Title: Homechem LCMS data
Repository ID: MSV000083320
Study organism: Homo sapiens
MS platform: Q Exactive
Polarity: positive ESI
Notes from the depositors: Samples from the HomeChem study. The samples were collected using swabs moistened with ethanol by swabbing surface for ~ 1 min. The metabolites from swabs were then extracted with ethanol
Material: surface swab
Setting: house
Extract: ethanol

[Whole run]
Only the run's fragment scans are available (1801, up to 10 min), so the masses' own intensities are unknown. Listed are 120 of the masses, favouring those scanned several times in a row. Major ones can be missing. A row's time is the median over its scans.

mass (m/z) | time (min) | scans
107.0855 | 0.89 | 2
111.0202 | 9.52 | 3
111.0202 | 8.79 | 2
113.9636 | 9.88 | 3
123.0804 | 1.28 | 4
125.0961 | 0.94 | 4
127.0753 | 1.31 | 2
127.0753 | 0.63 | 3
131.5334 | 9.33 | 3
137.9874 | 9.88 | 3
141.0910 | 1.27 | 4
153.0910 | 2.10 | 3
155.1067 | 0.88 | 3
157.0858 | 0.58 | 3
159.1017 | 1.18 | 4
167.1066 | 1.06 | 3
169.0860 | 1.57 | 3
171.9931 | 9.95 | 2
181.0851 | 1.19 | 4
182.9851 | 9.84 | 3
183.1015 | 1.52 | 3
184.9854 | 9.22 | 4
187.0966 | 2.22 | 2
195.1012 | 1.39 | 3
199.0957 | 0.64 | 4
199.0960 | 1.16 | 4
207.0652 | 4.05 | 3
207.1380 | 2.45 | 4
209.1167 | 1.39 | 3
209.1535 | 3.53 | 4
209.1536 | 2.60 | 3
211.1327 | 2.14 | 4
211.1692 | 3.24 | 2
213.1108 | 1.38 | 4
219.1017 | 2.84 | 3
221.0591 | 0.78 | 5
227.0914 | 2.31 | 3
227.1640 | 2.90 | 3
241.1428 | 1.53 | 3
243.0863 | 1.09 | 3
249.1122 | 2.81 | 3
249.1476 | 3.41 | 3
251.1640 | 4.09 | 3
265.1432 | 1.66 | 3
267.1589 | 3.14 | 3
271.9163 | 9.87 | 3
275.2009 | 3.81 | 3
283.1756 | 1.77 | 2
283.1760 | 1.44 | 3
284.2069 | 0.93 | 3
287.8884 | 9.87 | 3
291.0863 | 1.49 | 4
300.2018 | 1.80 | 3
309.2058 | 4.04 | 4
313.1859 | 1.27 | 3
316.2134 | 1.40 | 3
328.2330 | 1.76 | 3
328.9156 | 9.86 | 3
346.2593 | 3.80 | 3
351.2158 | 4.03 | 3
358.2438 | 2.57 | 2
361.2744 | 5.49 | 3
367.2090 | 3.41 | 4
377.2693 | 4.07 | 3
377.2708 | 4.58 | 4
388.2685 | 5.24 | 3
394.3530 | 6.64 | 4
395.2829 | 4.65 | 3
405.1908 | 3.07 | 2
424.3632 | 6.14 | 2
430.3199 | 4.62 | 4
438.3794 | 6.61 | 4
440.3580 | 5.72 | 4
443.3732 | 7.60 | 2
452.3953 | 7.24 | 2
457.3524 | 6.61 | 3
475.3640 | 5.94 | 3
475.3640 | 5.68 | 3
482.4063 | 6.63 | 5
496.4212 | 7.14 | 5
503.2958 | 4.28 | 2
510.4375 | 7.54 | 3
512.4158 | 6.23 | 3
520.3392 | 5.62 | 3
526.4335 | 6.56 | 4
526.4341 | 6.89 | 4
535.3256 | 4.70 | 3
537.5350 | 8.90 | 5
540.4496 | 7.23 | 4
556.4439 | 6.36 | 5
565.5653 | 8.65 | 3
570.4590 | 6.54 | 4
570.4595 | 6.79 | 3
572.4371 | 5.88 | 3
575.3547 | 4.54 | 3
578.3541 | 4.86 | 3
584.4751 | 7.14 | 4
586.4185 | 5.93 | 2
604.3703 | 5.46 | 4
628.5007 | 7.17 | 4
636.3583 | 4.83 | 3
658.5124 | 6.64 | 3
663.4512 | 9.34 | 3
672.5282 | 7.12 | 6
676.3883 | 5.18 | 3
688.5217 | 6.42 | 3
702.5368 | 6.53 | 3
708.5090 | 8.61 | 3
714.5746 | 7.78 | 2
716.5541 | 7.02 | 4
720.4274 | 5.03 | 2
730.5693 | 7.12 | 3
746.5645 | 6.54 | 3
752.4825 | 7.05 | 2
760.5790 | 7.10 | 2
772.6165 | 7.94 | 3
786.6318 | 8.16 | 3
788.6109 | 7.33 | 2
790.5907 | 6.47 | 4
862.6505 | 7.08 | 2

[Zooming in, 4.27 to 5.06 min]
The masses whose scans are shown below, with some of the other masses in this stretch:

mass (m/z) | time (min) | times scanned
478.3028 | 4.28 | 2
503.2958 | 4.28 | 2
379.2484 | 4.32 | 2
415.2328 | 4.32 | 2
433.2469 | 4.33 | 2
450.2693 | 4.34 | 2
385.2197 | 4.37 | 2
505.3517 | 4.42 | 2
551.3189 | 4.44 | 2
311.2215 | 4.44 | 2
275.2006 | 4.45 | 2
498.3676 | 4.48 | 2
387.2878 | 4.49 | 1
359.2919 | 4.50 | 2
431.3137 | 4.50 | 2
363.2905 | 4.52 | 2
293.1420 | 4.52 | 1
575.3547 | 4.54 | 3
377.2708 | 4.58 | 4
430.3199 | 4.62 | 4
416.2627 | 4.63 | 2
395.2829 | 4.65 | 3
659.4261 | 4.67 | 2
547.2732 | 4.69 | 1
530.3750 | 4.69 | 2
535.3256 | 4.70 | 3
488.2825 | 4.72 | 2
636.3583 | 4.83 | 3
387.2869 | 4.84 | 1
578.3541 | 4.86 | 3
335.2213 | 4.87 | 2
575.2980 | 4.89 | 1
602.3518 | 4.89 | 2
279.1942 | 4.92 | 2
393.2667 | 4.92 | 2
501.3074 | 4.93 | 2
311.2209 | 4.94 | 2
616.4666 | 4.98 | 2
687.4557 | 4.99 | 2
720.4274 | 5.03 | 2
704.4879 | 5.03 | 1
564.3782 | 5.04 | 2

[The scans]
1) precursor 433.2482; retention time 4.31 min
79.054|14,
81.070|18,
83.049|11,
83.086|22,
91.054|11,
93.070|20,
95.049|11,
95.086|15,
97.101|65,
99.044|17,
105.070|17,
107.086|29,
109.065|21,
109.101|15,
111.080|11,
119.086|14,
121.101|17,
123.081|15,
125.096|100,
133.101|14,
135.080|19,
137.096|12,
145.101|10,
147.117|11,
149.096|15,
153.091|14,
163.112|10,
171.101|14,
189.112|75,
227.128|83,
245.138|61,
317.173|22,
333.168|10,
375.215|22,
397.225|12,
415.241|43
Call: Tentative formulas, best first: C19H37N4O5S+, score 0.64. The first would be C19H36N4O5S as [M+H]+. Assuming C19H37N4O5S+: assigned product ions: 245.138 C12H21O5+, 227.128 C12H19O4+, 189.112 C9H17O4+, 171.101 C9H15O3+, 163.112 C11H15O+, 153.091 C9H13O2+, 149.096 C10H13O+, 147.117 C11H15+, 145.101 C11H13+, 137.096 C9H13O+, 135.080 C9H11O+, 133.101 C10H13+, 125.096 C8H13O+, 123.081 C8H11O+, 121.101 C9H13+, 119.086 C9H11+, 111.080 C7H11O+, 109.101 C8H13+, 109.065 C7H9O+, 107.086 C8H11+, 105.070 C8H9+, 99.044 C5H7O2+, 97.101 C7H13+, 95.086 C7H11+, 95.049 C6H7O+, 93.070 C7H9+, 91.054 C7H7+, 83.086 C6H11+, 83.049 C5H7O+, 81.070 C6H9+, 79.054 C6H7+. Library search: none.

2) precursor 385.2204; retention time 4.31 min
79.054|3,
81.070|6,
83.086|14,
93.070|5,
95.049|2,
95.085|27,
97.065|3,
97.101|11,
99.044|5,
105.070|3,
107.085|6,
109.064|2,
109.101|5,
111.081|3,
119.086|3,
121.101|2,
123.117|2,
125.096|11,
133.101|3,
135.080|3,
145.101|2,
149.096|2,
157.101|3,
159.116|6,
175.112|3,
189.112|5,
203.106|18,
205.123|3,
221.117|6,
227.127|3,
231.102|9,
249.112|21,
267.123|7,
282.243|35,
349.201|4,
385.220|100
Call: Best ion formula, uncertain: C20H33O7+. This scan alone may not settle the call.
Annotated peaks:
  385.220 = precursor
  349.201 = C20H29O5+ (loss of 2 H2O)
  267.123 = C14H19O5+
  221.117 = C13H17O3+
  205.123 = C13H17O2+
  203.106 = C13H15O2+
  189.112 = C9H17O4+
  175.112 = C12H15O+
  159.116 = C12H15+
  157.101 = C12H13+
  149.096 = C10H13O+
  145.101 = C11H13+
  135.080 = C9H11O+
  133.101 = C10H13+
  125.096 = C8H13O+
  123.117 = C9H15+
  121.101 = C9H13+
  119.086 = C9H11+
  111.081 = C7H11O+
  109.101 = C8H13+
  109.064 = C7H9O+
  107.085 = C8H11+
  105.070 = C8H9+
  99.044 = C5H7O2+
  97.101 = C7H13+
  97.065 = C6H9O+
  95.085 = C7H11+
  95.049 = C6H7O+
  93.070 = C7H9+
  83.086 = C6H11+
  81.070 = C6H9+
  79.054 = C6H7+

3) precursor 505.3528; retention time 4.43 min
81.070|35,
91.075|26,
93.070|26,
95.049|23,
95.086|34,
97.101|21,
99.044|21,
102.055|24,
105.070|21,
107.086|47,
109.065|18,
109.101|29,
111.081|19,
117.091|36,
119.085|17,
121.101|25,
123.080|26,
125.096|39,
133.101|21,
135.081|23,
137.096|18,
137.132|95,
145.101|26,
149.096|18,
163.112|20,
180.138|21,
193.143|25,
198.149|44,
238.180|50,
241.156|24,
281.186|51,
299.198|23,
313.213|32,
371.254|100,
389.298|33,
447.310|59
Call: Low-mass fragments fit 163.112 C11H15O+, 149.096 C10H13O+, 145.101 C11H13+, 137.132 C10H17+, 137.096 C9H13O+, 135.081 C9H11O+, 133.101 C10H13+, 125.096 C8H13O+, 123.080 C8H11O+, 121.101 C9H13+, 119.085 C9H11+, 117.091 C6H13O2+, 111.081 C7H11O+, 109.101 C8H13+, 109.065 C7H9O+, 107.086 C8H11+, 105.070 C8H9+, 102.055 C4H8NO2+, 99.044 C5H7O2+, 97.101 C7H13+, 95.086 C7H11+, 95.049 C6H7O+, 93.070 C7H9+, 91.075 C4H11O2+, 81.070 C6H9+. No formula scored well. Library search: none.

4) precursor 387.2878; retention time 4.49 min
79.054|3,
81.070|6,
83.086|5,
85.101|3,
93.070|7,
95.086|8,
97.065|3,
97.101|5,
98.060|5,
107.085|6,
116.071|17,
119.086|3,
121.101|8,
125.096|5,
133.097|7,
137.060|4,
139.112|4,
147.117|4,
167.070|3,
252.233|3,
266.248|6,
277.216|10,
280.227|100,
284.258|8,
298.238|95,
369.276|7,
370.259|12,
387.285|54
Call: Best ion formula, uncertain: C20H39N2O5+.
Annotated peaks:
  387.285 = precursor
  370.259 = C20H36NO5+ (loss of NH3)
  369.276 = C20H37N2O4+ (loss of H2O)
  298.238 = C17H32NO3+ (loss of C3H7NO2)
  284.258 = C17H34NO2+
  280.227 = C17H30NO2+
  277.216 = C18H29O2+
  266.248 = C17H32NO+
  147.117 = C11H15+
  139.112 = C9H15O+
  137.060 = C8H9O2+
  133.097 = C5H13N2O2+
  125.096 = C8H13O+
  121.101 = C9H13+
  116.071 = C5H10NO2+
  107.085 = C8H11+
  98.060 = C5H8NO+
  97.101 = C7H13+
  95.086 = C7H11+
  93.070 = C7H9+
  83.086 = C6H11+
  81.070 = C6H9+

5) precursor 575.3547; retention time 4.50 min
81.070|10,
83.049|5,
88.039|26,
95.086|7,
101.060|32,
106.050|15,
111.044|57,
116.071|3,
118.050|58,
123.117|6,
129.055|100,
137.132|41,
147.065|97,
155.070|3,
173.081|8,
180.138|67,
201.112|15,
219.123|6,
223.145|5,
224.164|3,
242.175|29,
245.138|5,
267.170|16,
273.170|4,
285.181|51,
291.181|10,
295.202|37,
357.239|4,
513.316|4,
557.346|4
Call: Likely formula C28H50N2O10 ([M+H]+, ion C28H51N2O10+).
Annotated peaks:
  357.239 = C18H33N2O5+
  295.202 = C16H27N2O3+
  291.181 = C14H27O6+
  285.181 = C14H25N2O4+
  267.170 = C14H23N2O3+
  245.138 = C12H21O5+
  242.175 = C13H24NO3+
  223.145 = C12H19N2O2+
  219.123 = C10H19O5+
  201.112 = C10H17O4+
  180.138 = C11H18NO+
  173.081 = C8H13O4+
  147.065 = C6H11O4+
  137.132 = C10H17+
  129.055 = C6H9O3+
  123.117 = C9H15+
  118.050 = C4H8NO3+
  111.044 = C6H7O2+
  106.050 = C3H8NO3+
  101.060 = C5H9O2+
  95.086 = C7H11+
  88.039 = C3H6NO2+
  83.049 = C5H7O+
  81.070 = C6H9+

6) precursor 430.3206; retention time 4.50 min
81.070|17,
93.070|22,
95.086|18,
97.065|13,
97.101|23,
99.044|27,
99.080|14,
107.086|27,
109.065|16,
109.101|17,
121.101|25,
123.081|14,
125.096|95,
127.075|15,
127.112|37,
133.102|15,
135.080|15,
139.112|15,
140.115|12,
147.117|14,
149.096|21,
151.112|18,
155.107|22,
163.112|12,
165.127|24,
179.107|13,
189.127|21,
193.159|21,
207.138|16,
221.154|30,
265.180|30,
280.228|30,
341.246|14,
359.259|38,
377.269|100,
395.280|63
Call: Low-mass fragments fit 165.127 C11H17O+, 163.112 C11H15O+, 155.107 C9H15O2+, 151.112 C10H15O+, 149.096 C10H13O+, 147.117 C11H15+, 139.112 C9H15O+, 135.080 C9H11O+, 133.102 C10H13+, 127.112 C8H15O+, 127.075 C7H11O2+, 125.096 C8H13O+, 123.081 C8H11O+, 121.101 C9H13+, 109.101 C8H13+, 109.065 C7H9O+, 107.086 C8H11+, 99.080 C6H11O+, 99.044 C5H7O2+, 97.101 C7H13+, 97.065 C6H9O+, 95.086 C7H11+, 93.070 C7H9+, 81.070 C6H9+. No formula scored well. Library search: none.

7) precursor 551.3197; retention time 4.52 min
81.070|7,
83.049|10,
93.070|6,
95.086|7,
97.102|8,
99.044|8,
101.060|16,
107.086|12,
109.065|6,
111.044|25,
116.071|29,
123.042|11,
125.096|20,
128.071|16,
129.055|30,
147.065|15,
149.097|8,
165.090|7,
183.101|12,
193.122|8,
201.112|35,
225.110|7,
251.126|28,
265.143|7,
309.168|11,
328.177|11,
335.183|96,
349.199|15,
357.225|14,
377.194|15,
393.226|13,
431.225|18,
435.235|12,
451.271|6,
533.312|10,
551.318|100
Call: Best ion formula, uncertain: C28H48NaO9+. This scan alone may not settle the call.
Annotated peaks:
  551.318 = precursor
  435.235 = C22H36NaO7+
  431.225 = C19H36NaO9+
  393.226 = C22H33O6+
  377.194 = C19H30NaO6+
  357.225 = C17H34NaO6+
  349.199 = C18H30NaO5+
  335.183 = C17H28NaO5+
  309.168 = C15H26NaO5+
  265.143 = C15H21O4+
  251.126 = C12H20NaO4+
  225.110 = C10H18NaO4+
  201.112 = C10H17O4+
  193.122 = C12H17O2+
  183.101 = C10H15O3+
  149.097 = C10H13O+
  147.065 = C6H11O4+
  129.055 = C6H9O3+
  125.096 = C8H13O+
  123.042 = C5H8NaO2+
  111.044 = C6H7O2+
  109.065 = C7H9O+
  107.086 = C8H11+
  101.060 = C5H9O2+
  99.044 = C5H7O2+
  97.102 = C7H13+
  95.086 = C7H11+
  93.070 = C7H9+
  83.049 = C5H7O+
  81.070 = C6H9+

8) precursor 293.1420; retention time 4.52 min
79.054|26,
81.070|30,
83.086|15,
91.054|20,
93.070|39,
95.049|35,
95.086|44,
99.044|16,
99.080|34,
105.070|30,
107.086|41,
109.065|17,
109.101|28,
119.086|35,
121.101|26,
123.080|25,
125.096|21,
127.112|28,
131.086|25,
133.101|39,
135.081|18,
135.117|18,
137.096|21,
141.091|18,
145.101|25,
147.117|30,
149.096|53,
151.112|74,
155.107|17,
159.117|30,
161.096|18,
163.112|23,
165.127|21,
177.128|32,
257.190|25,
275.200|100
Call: Low-mass fragments fit 165.127 C11H17O+, 163.112 C11H15O+, 159.117 C12H15+, 155.107 C9H15O2+, 151.112 C10H15O+, 149.096 C10H13O+, 147.117 C11H15+, 145.101 C11H13+, 141.091 C8H13O2+, 137.096 C9H13O+, 135.117 C10H15+, 135.081 C9H11O+, 133.101 C10H13+, 131.086 C10H11+, 127.112 C8H15O+, 125.096 C8H13O+, 123.080 C8H11O+, 121.101 C9H13+, 119.086 C9H11+, 109.101 C8H13+, 109.065 C7H9O+, 107.086 C8H11+, 105.070 C8H9+, 99.080 C6H11O+, 99.044 C5H7O2+, 95.086 C7H11+, 95.049 C6H7O+, 93.070 C7H9+, 91.054 C7H7+, 83.086 C6H11+, 81.070 C6H9+, 79.054 C6H7+. Often a marker: 91.054 (benzyl or tropylium); isomers are possible. No formula scored well. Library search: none.

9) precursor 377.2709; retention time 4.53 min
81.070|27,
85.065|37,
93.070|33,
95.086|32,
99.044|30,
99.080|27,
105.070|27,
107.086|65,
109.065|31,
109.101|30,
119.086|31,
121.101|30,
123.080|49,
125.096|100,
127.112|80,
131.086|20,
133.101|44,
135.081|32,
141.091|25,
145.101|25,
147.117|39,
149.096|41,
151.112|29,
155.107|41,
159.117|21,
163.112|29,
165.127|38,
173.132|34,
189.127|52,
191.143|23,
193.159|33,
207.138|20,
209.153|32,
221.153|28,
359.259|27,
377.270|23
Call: Tentative formulas, best first: C20H41O4S+, score 0.82. The first would be C20H40O4S as [M+H]+. Assuming C20H41O4S+: assigned ions: 207.138 C13H19O2+, 193.159 C13H21O+, 191.143 C13H19O+, 189.127 C13H17O+, 173.132 C13H17+, 165.127 C11H17O+, 163.112 C11H15O+, 159.117 C12H15+, 155.107 C9H15O2+, 151.112 C10H15O+, 149.096 C10H13O+, 147.117 C11H15+, 145.101 C11H13+, 141.091 C8H13O2+, 135.081 C9H11O+, 133.101 C10H13+, 131.086 C10H11+, 127.112 C8H15O+, 125.096 C8H13O+, 123.080 C8H11O+, 121.101 C9H13+, 119.086 C9H11+, 109.101 C8H13+, 109.065 C7H9O+, 107.086 C8H11+, 105.070 C8H9+, 99.080 C6H11O+, 99.044 C5H7O2+, 95.086 C7H11+, 93.070 C7H9+, 85.065 C5H9O+, 81.070 C6H9+. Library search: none.

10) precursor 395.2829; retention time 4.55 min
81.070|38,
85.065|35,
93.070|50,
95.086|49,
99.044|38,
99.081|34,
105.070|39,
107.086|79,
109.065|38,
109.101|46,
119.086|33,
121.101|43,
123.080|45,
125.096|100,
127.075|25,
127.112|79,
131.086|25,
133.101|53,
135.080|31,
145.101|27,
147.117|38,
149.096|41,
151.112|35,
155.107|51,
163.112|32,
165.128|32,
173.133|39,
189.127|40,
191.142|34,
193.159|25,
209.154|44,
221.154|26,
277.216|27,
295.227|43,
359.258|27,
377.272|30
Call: Losses from the precursor: H2O to 377.272. Low-mass fragments fit 173.133 C13H17+, 165.128 C11H17O+, 163.112 C11H15O+, 155.107 C9H15O2+, 151.112 C10H15O+, 149.096 C10H13O+, 147.117 C11H15+, 145.101 C11H13+, 135.080 C9H11O+, 133.101 C10H13+, 131.086 C10H11+, 127.112 C8H15O+, 127.075 C7H11O2+, 125.096 C8H13O+, 123.080 C8H11O+, 121.101 C9H13+, 119.086 C9H11+, 109.101 C8H13+, 109.065 C7H9O+, 107.086 C8H11+, 105.070 C8H9+, 99.081 C6H11O+, 99.044 C5H7O2+, 95.086 C7H11+, 93.070 C7H9+, 85.065 C5H9O+, 81.070 C6H9+. Tentative formulas, best first: C20H43O5S+, score 0.46. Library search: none.

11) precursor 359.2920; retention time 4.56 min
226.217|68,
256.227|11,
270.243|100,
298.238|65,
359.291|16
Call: Best ion formula, uncertain: C19H39N2O4+.
Annotated peaks:
  359.291 = precursor
  298.238 = C17H32NO3+ (loss of C2H7NO)
  270.243 = C16H32NO2+ (loss of C3H7NO2)
  256.227 = C15H30NO2+
  226.217 = C14H28NO+
Chance of each structure for C19H38N2O4 [M+H]+:
  0.20 CCCCCCCCCCCC(=O)NCCN(CCO)CCC(=O)O
  0.06 CCCCCCCCCCCC(=O)NCCN(CCO)C(C)C(=O)O
  0.74 not listed

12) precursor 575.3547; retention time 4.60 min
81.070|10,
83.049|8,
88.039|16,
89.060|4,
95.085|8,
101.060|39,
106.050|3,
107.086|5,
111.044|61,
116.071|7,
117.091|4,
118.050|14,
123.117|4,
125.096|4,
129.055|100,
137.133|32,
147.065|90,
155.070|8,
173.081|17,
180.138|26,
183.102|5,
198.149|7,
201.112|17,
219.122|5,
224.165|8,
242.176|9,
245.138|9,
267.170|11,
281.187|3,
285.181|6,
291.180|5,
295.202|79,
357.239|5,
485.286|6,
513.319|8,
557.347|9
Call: Likely formula C28H50N2O10 ([M+H]+, ion C28H51N2O10+).
Annotated peaks:
  485.286 = C24H41N2O8+ (loss of C4H10O2)
  357.239 = C18H33N2O5+
  295.202 = C16H27N2O3+
  291.180 = C14H27O6+
  285.181 = C14H25N2O4+
  267.170 = C14H23N2O3+
  245.138 = C12H21O5+
  242.176 = C13H24NO3+
  224.165 = C13H22NO2+
  219.122 = C10H19O5+
  201.112 = C10H17O4+
  198.149 = C11H20NO2+
  183.102 = C10H15O3+
  180.138 = C11H18NO+
  173.081 = C8H13O4+
  155.070 = C8H11O3+
  147.065 = C6H11O4+
  137.133 = C10H17+
  129.055 = C6H9O3+
  118.050 = C4H8NO3+
  116.071 = C5H10NO2+
  111.044 = C6H7O2+
  107.086 = C8H11+
  101.060 = C5H9O2+
  95.085 = C7H11+
  89.060 = C4H9O2+
  88.039 = C3H6NO2+
  83.049 = C5H7O+
  81.070 = C6H9+

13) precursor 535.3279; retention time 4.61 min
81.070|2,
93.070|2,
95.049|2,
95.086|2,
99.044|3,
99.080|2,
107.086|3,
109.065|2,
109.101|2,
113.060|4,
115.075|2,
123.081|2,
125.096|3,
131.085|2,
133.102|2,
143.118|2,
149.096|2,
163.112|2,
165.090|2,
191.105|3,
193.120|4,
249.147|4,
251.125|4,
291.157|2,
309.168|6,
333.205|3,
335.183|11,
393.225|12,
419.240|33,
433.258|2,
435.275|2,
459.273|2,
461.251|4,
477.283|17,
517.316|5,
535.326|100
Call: Low-mass fragments fit 163.112 C11H15O+, 149.096 C10H13O+, 143.118 C7H15N2O+, 133.102 C10H13+, 125.096 C8H13O+, 123.081 C8H11O+, 113.060 C6H9O2+, 109.065 C7H9O+, 107.086 C8H11+, 99.044 C5H7O2+, 95.086 C7H11+, 95.049 C6H7O+, 93.070 C7H9+, 81.070 C6H9+. No formula scored well. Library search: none.

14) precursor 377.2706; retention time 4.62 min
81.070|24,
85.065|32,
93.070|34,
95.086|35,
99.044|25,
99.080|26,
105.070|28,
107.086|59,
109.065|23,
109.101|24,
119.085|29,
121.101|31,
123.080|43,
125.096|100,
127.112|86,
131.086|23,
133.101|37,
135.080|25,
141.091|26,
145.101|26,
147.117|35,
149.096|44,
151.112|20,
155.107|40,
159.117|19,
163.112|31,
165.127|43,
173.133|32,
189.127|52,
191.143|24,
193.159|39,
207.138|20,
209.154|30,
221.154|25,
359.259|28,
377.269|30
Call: Tentative formulas, best first: C20H41O4S+, score 0.79. The first would be C20H40O4S as [M+H]+. Assuming C20H41O4S+: peaks explained: 207.138 C13H19O2+, 193.159 C13H21O+, 191.143 C13H19O+, 189.127 C13H17O+, 173.133 C13H17+, 165.127 C11H17O+, 163.112 C11H15O+, 159.117 C12H15+, 155.107 C9H15O2+, 151.112 C10H15O+, 149.096 C10H13O+, 147.117 C11H15+, 145.101 C11H13+, 141.091 C8H13O2+, 135.080 C9H11O+, 133.101 C10H13+, 131.086 C10H11+, 127.112 C8H15O+, 125.096 C8H13O+, 123.080 C8H11O+, 121.101 C9H13+, 119.085 C9H11+, 109.101 C8H13+, 109.065 C7H9O+, 107.086 C8H11+, 105.070 C8H9+, 99.080 C6H11O+, 99.044 C5H7O2+, 95.086 C7H11+, 93.070 C7H9+, 85.065 C5H9O+, 81.070 C6H9+. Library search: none.

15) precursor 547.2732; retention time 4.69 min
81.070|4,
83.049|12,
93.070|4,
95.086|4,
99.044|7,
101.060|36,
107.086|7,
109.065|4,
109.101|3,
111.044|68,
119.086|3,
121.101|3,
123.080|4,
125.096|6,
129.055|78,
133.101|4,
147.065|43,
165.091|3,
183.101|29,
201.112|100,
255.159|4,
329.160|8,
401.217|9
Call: Likely formula C26H42O12 ([M+H]+, ion C26H43O12+). Class: Carboxylic acids and derivatives.
Annotated peaks:
  401.217 = C20H33O8+
  329.160 = C16H25O7+
  201.112 = C10H17O4+
  183.101 = C10H15O3+
  147.065 = C6H11O4+
  133.101 = C10H13+
  129.055 = C6H9O3+
  125.096 = C8H13O+
  123.080 = C8H11O+
  111.044 = C6H7O2+
  107.086 = C8H11+
  101.060 = C5H9O2+
  99.044 = C5H7O2+
  95.086 = C7H11+
  93.070 = C7H9+
  83.049 = C5H7O+
Chance of each structure for C26H42O12 [M+H]+:
  0.13 O=C(O)CCCCC(=O)OCCCCOC(=O)CCCCC(=O)OCCCCOC(=O)CCCCC(=O)O (in silico)
  0.87 not listed

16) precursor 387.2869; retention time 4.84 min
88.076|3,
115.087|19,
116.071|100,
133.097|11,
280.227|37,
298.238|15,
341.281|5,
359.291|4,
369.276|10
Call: Best ion formula, uncertain: C20H39N2O5+.
Annotated peaks:
  369.276 = C20H37N2O4+ (loss of H2O)
  359.291 = C19H39N2O4+ (loss of CO)
  341.281 = C19H37N2O3+ (loss of CH2O2)
  298.238 = C17H32NO3+ (loss of C3H7NO2)
  280.227 = C17H30NO2+
  133.097 = C5H13N2O2+
  116.071 = C5H10NO2+
  115.087 = C5H11N2O+
Chance of each structure for C20H38N2O5 [M+H]+:
  0.15 NCCCC(NC(=O)CCCCCCCCCCCCCC(=O)O)C(=O)O (in silico)
  0.85 not listed

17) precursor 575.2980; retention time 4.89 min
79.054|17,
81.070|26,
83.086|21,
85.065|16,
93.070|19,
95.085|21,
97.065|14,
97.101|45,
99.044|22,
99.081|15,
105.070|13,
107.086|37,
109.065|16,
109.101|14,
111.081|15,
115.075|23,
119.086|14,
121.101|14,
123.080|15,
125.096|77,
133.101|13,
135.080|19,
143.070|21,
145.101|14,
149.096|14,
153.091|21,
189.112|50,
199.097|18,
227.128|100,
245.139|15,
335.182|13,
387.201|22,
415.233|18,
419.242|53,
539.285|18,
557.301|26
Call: Low-mass fragments fit 149.096 C10H13O+, 145.101 C11H13+, 143.070 C7H11O3+, 135.080 C9H11O+, 133.101 C10H13+, 125.096 C8H13O+, 123.080 C8H11O+, 121.101 C9H13+, 119.086 C9H11+, 115.075 C6H11O2+, 111.081 C7H11O+, 109.101 C8H13+, 109.065 C7H9O+, 107.086 C8H11+, 105.070 C8H9+, 99.081 C6H11O+, 99.044 C5H7O2+, 97.101 C7H13+, 97.065 C6H9O+, 95.085 C7H11+, 93.070 C7H9+, 85.065 C5H9O+, 83.086 C6H11+, 81.070 C6H9+, 79.054 C6H7+. Tentative formulas, best first: C28H48O10P+, score 0.33. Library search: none.

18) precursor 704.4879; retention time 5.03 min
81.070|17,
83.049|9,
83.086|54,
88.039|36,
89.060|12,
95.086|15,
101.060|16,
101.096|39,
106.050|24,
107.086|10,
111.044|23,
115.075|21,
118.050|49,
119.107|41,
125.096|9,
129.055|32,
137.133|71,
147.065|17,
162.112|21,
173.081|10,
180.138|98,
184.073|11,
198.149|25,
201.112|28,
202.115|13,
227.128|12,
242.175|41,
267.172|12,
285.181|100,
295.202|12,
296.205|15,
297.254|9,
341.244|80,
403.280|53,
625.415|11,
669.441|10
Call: Low-mass fragments fit 173.081 C8H13O4+, 162.112 C7H16NO3+, 137.133 C10H17+, 129.055 C6H9O3+, 125.096 C8H13O+, 119.107 C6H15O2+, 118.050 C4H8NO3+, 115.075 C6H11O2+, 111.044 C6H7O2+, 107.086 C8H11+, 106.050 C3H8NO3+, 101.096 C6H13O+, 101.060 C5H9O2+, 95.086 C7H11+, 89.060 C4H9O2+, 88.039 C3H6NO2+, 83.086 C6H11+, 83.049 C5H7O+, 81.070 C6H9+. No formula scored well. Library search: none.

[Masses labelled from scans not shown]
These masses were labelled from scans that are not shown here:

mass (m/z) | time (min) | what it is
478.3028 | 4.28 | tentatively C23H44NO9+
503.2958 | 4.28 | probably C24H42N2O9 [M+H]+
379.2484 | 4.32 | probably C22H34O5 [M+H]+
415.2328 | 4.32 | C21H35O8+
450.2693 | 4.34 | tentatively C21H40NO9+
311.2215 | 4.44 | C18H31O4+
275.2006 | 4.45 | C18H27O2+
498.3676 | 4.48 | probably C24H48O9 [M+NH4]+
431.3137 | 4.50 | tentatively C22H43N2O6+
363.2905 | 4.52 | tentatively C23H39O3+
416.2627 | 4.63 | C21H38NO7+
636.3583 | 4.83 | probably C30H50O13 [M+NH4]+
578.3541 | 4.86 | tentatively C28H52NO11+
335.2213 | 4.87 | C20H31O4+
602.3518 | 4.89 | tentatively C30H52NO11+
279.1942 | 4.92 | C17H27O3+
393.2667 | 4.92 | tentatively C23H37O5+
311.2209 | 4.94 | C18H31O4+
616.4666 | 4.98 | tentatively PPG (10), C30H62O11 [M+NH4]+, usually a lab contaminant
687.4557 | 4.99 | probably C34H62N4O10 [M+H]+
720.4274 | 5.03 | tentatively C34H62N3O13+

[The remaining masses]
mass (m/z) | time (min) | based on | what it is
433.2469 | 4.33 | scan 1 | no label
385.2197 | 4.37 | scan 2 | tentatively C20H33O7+
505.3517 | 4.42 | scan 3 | no label
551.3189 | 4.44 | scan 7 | tentatively C28H48NaO9+
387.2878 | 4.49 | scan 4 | tentatively C20H39N2O5+
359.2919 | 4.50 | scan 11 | tentatively C19H39N2O4+
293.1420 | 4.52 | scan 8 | no label
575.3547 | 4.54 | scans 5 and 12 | probably C28H50N2O10 [M+H]+
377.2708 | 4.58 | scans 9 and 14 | no label
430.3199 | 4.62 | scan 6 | no label
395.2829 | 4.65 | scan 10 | no label
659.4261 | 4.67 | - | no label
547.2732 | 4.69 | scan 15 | probably C26H42O12 [M+H]+
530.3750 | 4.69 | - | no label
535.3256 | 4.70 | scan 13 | no label
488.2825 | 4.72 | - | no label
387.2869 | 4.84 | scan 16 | tentatively C20H39N2O5+
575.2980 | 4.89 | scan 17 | no label
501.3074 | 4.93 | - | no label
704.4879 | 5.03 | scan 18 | no label
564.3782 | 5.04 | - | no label